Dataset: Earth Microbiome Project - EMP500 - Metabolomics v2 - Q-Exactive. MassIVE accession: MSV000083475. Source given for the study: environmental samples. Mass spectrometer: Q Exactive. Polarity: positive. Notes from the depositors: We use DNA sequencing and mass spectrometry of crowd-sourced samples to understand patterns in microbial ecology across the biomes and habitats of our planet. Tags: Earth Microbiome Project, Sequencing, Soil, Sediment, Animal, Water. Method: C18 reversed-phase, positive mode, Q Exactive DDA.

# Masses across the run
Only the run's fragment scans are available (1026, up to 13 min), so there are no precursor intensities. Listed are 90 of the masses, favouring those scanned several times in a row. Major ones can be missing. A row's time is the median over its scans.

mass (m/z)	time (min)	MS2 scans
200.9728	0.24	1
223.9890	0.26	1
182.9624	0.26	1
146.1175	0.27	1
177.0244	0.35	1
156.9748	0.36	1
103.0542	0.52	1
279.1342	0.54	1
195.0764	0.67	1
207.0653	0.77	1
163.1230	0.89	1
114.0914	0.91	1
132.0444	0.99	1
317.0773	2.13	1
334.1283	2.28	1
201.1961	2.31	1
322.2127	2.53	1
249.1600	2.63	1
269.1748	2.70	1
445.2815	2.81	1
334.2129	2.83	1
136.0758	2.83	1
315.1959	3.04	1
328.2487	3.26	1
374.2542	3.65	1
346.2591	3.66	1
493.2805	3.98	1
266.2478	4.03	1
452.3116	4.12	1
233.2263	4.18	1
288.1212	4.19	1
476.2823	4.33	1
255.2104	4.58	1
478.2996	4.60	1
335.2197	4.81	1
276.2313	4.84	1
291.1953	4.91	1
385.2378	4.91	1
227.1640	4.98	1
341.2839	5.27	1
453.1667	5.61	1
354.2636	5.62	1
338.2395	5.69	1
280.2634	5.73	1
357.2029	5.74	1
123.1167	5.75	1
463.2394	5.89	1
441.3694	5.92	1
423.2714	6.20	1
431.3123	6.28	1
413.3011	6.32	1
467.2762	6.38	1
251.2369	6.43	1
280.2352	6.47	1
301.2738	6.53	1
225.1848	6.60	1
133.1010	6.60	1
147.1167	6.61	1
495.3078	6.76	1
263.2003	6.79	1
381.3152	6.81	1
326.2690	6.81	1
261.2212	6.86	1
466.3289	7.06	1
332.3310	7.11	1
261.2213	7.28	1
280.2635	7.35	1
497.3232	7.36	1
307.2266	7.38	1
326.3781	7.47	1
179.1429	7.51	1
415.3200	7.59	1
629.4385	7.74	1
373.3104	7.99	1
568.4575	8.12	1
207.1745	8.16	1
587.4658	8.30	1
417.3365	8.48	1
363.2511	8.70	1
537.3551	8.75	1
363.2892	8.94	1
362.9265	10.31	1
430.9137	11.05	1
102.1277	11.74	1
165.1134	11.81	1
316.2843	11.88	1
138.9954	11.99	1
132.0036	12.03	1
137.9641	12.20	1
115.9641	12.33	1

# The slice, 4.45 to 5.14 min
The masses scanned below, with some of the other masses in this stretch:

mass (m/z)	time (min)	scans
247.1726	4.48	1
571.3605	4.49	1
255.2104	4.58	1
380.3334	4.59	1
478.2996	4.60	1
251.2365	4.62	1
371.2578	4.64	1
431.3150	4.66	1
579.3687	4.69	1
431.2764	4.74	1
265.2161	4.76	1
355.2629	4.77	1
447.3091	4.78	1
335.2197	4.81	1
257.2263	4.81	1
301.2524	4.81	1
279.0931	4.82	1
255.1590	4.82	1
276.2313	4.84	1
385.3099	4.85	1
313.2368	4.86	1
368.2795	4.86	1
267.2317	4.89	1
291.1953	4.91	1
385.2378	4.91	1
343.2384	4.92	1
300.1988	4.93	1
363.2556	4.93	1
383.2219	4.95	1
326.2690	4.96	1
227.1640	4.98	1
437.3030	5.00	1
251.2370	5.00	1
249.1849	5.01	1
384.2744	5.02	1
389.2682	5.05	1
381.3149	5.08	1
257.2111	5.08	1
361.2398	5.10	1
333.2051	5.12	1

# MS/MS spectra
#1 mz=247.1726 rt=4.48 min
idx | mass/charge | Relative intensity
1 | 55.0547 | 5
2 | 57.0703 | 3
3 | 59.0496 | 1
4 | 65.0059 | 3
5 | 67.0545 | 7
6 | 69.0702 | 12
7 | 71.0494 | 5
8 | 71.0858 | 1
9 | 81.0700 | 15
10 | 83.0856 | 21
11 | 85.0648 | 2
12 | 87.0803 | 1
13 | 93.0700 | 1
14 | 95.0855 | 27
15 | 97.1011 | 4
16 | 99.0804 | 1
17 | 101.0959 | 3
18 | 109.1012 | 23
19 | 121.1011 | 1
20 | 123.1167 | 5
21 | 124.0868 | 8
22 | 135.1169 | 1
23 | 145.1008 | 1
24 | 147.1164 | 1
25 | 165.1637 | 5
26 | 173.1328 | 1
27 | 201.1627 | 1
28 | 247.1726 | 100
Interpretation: Candidate ion formulas, none certain: C13H27O2S+ 0.85. Top candidate: [M+H]+ of C13H26O2S. Assuming C13H27O2S+: assigned product ions: 165.1637 C12H21+, 135.1169 C10H15+, 123.1167 C9H15+, 109.1012 C8H13+, 101.0959 C6H13O+, 97.1011 C7H13+, 95.0855 C7H11+, 85.0648 C5H9O+, 83.0856 C6H11+, 81.0700 C6H9+, 71.0858 C5H11+, 71.0494 C4H7O+, 69.0702 C5H9+, 67.0545 C5H7+, 65.0059 CH5OS+, 57.0703 C4H9+, 55.0547 C4H7+.

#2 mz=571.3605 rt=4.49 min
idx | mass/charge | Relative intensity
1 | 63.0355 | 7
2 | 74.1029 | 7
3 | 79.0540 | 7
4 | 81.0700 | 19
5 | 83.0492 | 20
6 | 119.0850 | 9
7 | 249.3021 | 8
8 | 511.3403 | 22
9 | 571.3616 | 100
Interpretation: Ion formula probably C32H52NaO7+. (p = 0.86).
Peak assignments:
  79.0540 = C6H7+
  81.0700 = C6H9+
  83.0492 = C5H7O+
  119.0850 = C9H11+
  511.3403 = C30H48NaO5+ (loss of C2H4O2)
  571.3616 = C32H52NaO7+ precursor
Chance of each structure for C32H52O7 [M+Na]+:
  0.09 CC(=O)OC1CC(C)C(O)(CCC2=CC(=O)OC2)C2(C(O)CCC(C)C)C(O)CCC(C)(C3CCCCC3)C12
  0.04 COC1CC2(C)C(CCC2C(C)C(O)CCC(C)C)C2=CC(OC(C)=O)C3C(OC(C)=O)C(O)CCC3(C)C21
  0.87 none of these

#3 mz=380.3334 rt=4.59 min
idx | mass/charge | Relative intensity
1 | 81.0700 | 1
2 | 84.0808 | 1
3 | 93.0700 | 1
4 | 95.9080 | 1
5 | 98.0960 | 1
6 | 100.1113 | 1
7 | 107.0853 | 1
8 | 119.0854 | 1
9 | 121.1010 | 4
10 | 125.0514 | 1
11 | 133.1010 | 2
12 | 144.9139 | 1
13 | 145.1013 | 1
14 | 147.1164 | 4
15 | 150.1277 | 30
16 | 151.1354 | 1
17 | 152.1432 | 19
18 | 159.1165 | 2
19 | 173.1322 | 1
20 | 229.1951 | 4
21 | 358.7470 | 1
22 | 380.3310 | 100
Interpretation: By mass alone: 159.1165 C12H15+, 152.1432 C10H18N+, 150.1277 C10H16N+, 147.1164 C11H15+, 133.1010 C10H13+.

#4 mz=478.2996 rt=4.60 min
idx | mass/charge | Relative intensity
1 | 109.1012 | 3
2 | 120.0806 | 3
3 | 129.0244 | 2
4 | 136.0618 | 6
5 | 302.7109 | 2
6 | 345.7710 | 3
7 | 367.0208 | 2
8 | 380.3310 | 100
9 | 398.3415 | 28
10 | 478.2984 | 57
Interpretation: Ion formula probably C27H44NO4S+. (p = 0.61).
Peak assignments:
  380.3310 = C27H42N+ (loss of H2O4S)
  398.3415 = C27H44NO+ (loss of SO3)
  478.2984 = C27H44NO4S+ precursor

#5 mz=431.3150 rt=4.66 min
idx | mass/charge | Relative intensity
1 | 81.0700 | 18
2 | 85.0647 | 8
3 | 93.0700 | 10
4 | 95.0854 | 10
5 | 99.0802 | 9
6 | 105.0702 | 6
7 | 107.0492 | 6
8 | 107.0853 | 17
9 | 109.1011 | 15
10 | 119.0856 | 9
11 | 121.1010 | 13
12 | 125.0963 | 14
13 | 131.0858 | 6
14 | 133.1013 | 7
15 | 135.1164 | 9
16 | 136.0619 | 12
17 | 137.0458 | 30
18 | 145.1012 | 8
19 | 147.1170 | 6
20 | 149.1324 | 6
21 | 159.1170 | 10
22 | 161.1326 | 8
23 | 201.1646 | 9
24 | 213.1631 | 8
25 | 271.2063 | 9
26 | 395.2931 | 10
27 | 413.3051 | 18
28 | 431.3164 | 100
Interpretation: Composition C27H43O4+; not identified further. (p = 0.92).
Peak assignments:
  81.0700 = C6H9+
  85.0647 = C5H9O+
  93.0700 = C7H9+
  95.0854 = C7H11+
  99.0802 = C6H11O+
  105.0702 = C8H9+
  107.0492 = C7H7O+
  107.0853 = C8H11+
  109.1011 = C8H13+
  119.0856 = C9H11+
  125.0963 = C8H13O+
  131.0858 = C10H11+
  133.1013 = C10H13+
  135.1164 = C10H15+
  145.1012 = C11H13+
  147.1170 = C11H15+
  149.1324 = C11H17+
  159.1170 = C12H15+
  161.1326 = C12H17+
  201.1646 = C15H21+
  213.1631 = C16H21+
  271.2063 = C19H27O+
  395.2931 = C27H39O2+ (loss of 2 H2O)
  413.3051 = C27H41O3+ (loss of H2O)
  431.3164 = C27H43O4+ precursor

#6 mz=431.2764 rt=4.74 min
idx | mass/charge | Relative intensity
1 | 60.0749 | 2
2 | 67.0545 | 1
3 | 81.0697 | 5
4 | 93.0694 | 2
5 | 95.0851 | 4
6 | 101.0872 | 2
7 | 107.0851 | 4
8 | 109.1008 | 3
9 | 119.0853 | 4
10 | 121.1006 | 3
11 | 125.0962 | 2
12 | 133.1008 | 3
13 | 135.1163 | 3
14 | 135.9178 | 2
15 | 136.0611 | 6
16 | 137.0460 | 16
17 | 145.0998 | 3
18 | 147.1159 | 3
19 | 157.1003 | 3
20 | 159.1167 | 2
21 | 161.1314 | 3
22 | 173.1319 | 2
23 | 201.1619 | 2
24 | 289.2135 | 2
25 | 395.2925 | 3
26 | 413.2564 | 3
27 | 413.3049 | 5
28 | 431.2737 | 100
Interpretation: By mass alone: 173.1319 C13H17+, 159.1167 C12H15+, 137.0460 C5H5N4O+, 135.1163 C10H15+, 133.1008 C10H13+, 125.0962 C8H13O+, 119.0853 C9H11+, 109.1008 C8H13+, 107.0851 C8H11+, 95.0851 C7H11+, 93.0694 C7H9+, 81.0697 C6H9+, 67.0545 C5H7+.

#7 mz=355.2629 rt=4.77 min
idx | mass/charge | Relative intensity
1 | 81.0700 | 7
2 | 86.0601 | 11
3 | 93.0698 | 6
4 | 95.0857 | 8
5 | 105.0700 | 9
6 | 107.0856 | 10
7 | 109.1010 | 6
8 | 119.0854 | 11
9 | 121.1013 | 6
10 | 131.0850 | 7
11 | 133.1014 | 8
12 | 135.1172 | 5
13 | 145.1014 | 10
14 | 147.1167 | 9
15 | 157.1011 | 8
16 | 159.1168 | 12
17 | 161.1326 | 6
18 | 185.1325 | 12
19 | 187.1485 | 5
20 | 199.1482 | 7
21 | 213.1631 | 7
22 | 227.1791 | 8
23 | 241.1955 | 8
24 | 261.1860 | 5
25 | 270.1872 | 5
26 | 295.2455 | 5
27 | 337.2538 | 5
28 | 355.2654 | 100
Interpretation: By mass alone: 161.1326 C12H17+, 159.1168 C12H15+, 157.1011 C12H13+, 147.1167 C11H15+, 145.1014 C11H13+, 135.1172 C10H15+, 133.1014 C10H13+, 131.0850 C10H11+, 119.0854 C9H11+, 109.1010 C8H13+, 107.0856 C8H11+, 105.0700 C8H9+, 95.0857 C7H11+, 93.0698 C7H9+, 86.0601 C4H8NO+, 81.0700 C6H9+.

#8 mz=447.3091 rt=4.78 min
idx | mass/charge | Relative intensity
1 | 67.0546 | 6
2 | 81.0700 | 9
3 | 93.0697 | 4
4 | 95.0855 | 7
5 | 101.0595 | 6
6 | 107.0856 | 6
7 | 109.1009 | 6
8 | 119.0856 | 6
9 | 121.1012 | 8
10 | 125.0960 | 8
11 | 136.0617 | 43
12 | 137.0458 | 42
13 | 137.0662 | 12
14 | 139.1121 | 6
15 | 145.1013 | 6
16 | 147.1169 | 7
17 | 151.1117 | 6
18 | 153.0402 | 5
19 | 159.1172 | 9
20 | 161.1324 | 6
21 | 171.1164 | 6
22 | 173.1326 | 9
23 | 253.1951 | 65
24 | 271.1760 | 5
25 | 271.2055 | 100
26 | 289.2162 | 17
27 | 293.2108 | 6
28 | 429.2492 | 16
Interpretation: C27H43O5+; most likely C27H42O5 as [M+H]+. No structure assigned. (p = 0.83).
Peak assignments:
  67.0546 = C5H7+
  81.0700 = C6H9+
  93.0697 = C7H9+
  95.0855 = C7H11+
  101.0595 = C5H9O2+
  107.0856 = C8H11+
  109.1009 = C8H13+
  119.0856 = C9H11+
  125.0960 = C8H13O+
  139.1121 = C9H15O+
  145.1013 = C11H13+
  147.1169 = C11H15+
  151.1117 = C10H15O+
  159.1172 = C12H15+
  161.1324 = C12H17+
  171.1164 = C13H15+
  173.1326 = C13H17+
  253.1951 = C19H25+
  271.2055 = C19H27O+
  289.2162 = C19H29O2+
  293.2108 = C18H29O3+

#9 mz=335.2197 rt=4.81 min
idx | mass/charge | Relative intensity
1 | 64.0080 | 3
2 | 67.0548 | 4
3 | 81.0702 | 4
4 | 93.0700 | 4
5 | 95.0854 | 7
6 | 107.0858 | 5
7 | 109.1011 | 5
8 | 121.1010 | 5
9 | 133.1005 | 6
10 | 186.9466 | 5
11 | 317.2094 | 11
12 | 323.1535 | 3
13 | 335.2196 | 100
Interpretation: Ion formula probably C18H32NaO4+. (p = 0.66).
Peak assignments:
  67.0548 = C5H7+
  81.0702 = C6H9+
  93.0700 = C7H9+
  95.0854 = C7H11+
  107.0858 = C8H11+
  109.1011 = C8H13+
  133.1005 = C10H13+
  317.2094 = C18H30NaO3+ (loss of H2O)
  335.2196 = C18H32NaO4+ precursor

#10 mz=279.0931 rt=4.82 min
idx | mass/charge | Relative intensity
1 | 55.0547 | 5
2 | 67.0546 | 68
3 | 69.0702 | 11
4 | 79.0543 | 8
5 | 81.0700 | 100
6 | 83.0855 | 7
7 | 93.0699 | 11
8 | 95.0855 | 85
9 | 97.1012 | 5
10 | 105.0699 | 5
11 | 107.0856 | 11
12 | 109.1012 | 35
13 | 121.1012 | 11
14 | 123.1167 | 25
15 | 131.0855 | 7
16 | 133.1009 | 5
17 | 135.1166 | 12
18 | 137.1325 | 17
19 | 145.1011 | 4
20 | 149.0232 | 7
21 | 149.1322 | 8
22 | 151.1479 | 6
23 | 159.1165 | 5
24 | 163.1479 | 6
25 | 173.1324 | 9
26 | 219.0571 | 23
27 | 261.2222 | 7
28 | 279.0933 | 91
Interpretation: Composition C18H16OP+; not identified further.

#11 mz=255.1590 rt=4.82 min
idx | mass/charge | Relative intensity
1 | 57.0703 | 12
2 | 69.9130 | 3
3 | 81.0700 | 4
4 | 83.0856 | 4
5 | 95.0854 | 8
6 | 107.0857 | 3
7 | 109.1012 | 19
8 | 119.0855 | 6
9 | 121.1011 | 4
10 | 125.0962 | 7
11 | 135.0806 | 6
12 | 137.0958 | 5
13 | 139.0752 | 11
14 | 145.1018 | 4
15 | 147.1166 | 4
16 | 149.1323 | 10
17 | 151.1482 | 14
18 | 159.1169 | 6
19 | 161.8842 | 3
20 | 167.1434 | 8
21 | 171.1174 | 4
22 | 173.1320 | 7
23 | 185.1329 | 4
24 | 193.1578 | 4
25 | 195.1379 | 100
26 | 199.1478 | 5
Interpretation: C14H23O4+; most likely C14H22O4 as [M+H]+. No structure assigned. (p = 0.88).
Peak assignments:
  57.0703 = C4H9+
  95.0854 = C7H11+
  109.1012 = C8H13+
  119.0855 = C9H11+
  125.0962 = C8H13O+
  135.0806 = C9H11O+
  137.0958 = C9H13O+
  139.0752 = C8H11O2+
  145.1018 = C11H13+
  147.1166 = C11H15+
  149.1323 = C11H17+
  151.1482 = C11H19+
  159.1169 = C12H15+
  167.1434 = C11H19O+ (loss of C3H4O3)
  171.1174 = C13H15+
  173.1320 = C13H17+
  193.1578 = C13H21O+ (loss of CH2O3)
  195.1379 = C12H19O2+ (loss of C2H4O2)

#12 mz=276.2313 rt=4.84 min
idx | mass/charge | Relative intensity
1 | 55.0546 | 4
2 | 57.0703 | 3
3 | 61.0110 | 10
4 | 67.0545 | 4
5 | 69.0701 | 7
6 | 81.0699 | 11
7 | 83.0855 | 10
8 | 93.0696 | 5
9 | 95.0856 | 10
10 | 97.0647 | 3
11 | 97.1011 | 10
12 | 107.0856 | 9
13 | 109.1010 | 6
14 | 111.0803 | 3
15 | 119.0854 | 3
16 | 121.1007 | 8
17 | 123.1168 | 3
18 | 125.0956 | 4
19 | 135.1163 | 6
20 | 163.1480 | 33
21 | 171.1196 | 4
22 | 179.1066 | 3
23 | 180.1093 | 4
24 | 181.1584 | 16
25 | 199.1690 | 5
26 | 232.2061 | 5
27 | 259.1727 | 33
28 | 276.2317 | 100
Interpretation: By mass alone: 163.1480 C12H19+, 135.1163 C10H15+, 123.1168 C9H15+, 119.0854 C9H11+, 111.0803 C7H11O+, 109.1010 C8H13+, 107.0856 C8H11+, 97.1011 C7H13+, 97.0647 C6H9O+, 95.0856 C7H11+, 93.0696 C7H9+, 83.0855 C6H11+, 81.0699 C6H9+, 69.0701 C5H9+, 67.0545 C5H7+, 57.0703 C4H9+, 55.0546 C4H7+.

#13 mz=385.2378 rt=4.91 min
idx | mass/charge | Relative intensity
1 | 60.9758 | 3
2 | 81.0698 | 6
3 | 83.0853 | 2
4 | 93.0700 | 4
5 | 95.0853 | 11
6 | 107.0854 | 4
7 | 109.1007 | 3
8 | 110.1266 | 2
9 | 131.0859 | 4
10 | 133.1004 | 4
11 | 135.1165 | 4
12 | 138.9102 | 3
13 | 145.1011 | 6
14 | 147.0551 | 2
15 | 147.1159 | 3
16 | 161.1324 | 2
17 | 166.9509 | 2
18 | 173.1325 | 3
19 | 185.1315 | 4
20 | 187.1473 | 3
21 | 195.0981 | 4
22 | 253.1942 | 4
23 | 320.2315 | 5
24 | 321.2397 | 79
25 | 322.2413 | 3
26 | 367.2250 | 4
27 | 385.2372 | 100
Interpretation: Ion formula probably C24H33O4+.

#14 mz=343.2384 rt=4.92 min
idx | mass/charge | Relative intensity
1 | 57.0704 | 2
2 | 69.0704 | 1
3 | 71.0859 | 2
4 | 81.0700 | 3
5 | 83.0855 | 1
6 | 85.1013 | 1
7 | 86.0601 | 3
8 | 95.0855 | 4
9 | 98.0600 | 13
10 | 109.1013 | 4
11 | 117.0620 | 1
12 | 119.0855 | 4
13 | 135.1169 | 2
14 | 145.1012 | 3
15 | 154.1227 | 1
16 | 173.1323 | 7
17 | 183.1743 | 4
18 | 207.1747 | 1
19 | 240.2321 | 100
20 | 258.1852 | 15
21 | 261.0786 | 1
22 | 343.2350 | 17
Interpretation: By mass alone: 173.1323 C13H17+, 98.0600 C5H8NO+. Candidate ion formulas, none certain: C21H31N2O2+ 0.39.

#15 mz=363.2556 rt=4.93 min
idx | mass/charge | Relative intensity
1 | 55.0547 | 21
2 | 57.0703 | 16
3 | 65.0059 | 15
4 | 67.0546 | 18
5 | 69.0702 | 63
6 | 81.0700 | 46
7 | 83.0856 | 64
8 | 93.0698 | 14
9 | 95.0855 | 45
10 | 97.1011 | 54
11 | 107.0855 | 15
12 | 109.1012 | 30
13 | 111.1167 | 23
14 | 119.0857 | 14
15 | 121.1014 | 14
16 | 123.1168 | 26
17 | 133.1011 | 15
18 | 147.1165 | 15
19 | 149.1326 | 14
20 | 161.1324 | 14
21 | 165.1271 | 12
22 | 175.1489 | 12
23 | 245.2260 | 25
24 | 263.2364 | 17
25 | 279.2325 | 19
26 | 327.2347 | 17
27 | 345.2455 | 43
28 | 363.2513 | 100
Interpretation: Ion formula probably C22H35O4+. (p = 0.80).
Peak assignments:
  55.0547 = C4H7+
  57.0703 = C4H9+
  67.0546 = C5H7+
  69.0702 = C5H9+
  81.0700 = C6H9+
  83.0856 = C6H11+
  93.0698 = C7H9+
  95.0855 = C7H11+
  97.1011 = C7H13+
  107.0855 = C8H11+
  109.1012 = C8H13+
  111.1167 = C8H15+
  119.0857 = C9H11+
  123.1168 = C9H15+
  133.1011 = C10H13+
  147.1165 = C11H15+
  149.1326 = C11H17+
  161.1324 = C12H17+
  165.1271 = C11H17O+
  175.1489 = C13H19+
  245.2260 = C18H29+
  263.2364 = C18H31O+
  279.2325 = C18H31O2+ (loss of C4H4O2)
  363.2513 = C22H35O4+ precursor

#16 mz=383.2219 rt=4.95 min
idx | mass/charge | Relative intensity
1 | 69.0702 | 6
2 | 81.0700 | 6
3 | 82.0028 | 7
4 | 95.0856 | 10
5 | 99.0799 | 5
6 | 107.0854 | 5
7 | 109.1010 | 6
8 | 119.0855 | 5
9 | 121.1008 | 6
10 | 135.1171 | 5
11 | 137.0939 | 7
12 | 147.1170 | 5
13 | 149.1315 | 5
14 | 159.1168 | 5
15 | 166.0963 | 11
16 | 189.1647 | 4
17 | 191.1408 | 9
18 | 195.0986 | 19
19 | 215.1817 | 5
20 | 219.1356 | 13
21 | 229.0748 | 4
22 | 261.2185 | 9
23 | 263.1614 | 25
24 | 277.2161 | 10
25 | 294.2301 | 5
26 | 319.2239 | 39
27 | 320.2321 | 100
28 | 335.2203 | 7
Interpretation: By mass alone: 135.1171 C10H15+, 119.0855 C9H11+, 109.1010 C8H13+, 107.0854 C8H11+, 95.0856 C7H11+, 81.0700 C6H9+, 69.0702 C5H9+.

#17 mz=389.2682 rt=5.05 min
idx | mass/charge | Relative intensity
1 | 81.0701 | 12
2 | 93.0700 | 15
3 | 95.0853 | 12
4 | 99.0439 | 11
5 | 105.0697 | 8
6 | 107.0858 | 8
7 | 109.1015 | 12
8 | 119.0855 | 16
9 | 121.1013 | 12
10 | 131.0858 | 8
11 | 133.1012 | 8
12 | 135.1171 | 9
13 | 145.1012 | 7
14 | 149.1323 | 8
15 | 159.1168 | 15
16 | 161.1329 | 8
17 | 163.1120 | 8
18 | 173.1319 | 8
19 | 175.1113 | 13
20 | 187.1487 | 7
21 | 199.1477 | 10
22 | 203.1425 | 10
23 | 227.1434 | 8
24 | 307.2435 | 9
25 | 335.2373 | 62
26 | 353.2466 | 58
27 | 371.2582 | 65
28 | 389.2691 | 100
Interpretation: C24H37O4+; most likely C24H40O6 as [M+H-2H2O]+. No structure assigned. (p = 0.80). Class: Steroids and steroid derivatives.
Peak assignments:
  81.0701 = C6H9+
  93.0700 = C7H9+
  95.0853 = C7H11+
  99.0439 = C5H7O2+
  105.0697 = C8H9+
  107.0858 = C8H11+
  109.1015 = C8H13+
  119.0855 = C9H11+
  131.0858 = C10H11+
  133.1012 = C10H13+
  135.1171 = C10H15+
  145.1012 = C11H13+
  149.1323 = C11H17+
  159.1168 = C12H15+
  161.1329 = C12H17+
  163.1120 = C11H15O+
  173.1319 = C13H17+
  175.1113 = C12H15O+
  187.1487 = C14H19+
  199.1477 = C15H19+
  203.1425 = C14H19O+
  227.1434 = C16H19O+
  335.2373 = C24H31O+ (loss of 3 H2O)
  353.2466 = C24H33O2+ (loss of 2 H2O)
  371.2582 = C24H35O3+ (loss of H2O)
  389.2691 = C24H37O4+ precursor
Chance of each structure:
  0.11 3beta,7alpha,12alpha-Trihydroxychol-5-en-24-oic Acid, CC(CCC(=O)O)C1CCC2C3C(O)C=C4CC(O)CCC4(C)C3CC(O)C12C as [M+H-H2O]+
  0.05 CC(CCC(=O)O)C1CCC2C3C(O)C(O)C4CC(O)CCC4(C)C3CC(O)C12C as [M+H-2H2O]+
  0.04 CC(CCC(=O)O)C1CCC2C3C(=O)C(O)C4CC(O)CCC4(C)C3CCC12C as [M+H-H2O]+
  0.80 none of these

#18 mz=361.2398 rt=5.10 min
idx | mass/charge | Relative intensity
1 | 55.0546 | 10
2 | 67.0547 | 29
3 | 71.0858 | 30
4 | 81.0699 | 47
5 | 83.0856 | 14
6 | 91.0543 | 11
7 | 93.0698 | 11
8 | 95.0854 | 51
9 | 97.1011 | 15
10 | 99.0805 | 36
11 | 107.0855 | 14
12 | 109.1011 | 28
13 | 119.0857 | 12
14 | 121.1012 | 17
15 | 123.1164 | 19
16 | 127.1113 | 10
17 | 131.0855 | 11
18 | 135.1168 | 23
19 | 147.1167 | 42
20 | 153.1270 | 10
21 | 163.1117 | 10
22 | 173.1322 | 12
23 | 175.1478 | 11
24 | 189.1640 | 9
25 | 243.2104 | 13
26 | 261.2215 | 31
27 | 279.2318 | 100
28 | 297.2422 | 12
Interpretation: By mass alone: 173.1322 C13H17+, 153.1270 C10H17O+, 147.1167 C11H15+, 135.1168 C10H15+, 131.0855 C10H11+, 127.1113 C8H15O+, 123.1164 C9H15+, 119.0857 C9H11+, 109.1011 C8H13+, 107.0855 C8H11+, 99.0805 C6H11O+, 97.1011 C7H13+, 95.0854 C7H11+, 93.0698 C7H9+, 91.0543 C7H7+, 83.0856 C6H11+, 81.0699 C6H9+, 71.0858 C5H11+, 67.0547 C5H7+, 55.0546 C4H7+. Candidate ion formulas, none certain: C19H37O4S+ 0.24.

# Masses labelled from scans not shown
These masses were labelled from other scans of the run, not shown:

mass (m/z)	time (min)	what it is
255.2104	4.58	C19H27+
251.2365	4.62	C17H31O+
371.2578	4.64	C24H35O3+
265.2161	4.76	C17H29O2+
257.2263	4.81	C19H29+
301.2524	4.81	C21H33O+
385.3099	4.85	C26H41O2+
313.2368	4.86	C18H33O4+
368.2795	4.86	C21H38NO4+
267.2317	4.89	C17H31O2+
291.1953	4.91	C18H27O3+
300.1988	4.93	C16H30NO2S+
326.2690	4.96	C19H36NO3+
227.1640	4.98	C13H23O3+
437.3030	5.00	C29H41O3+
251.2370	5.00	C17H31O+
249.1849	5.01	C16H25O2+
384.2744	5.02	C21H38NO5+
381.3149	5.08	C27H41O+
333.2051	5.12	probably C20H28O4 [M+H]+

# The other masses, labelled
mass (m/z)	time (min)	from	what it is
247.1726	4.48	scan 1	unknown
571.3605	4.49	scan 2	tentatively C32H52NaO7+
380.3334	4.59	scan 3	unknown
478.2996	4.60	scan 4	tentatively C27H44NO4S+
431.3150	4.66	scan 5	C27H43O4+
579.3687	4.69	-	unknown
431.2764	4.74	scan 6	unknown
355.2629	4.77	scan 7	unknown
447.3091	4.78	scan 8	probably C27H42O5 [M+H]+
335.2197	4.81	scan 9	tentatively C18H32NaO4+
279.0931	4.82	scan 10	probably C18H16OP+
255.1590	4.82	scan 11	probably C14H22O4 [M+H]+
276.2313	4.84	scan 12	unknown
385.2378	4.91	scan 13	tentatively C24H33O4+
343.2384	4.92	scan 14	unknown
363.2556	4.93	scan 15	tentatively C22H35O4+
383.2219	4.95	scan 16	unknown
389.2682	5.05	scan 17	probably C24H40O6 [M+H-2H2O]+
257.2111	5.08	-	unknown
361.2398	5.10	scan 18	unknown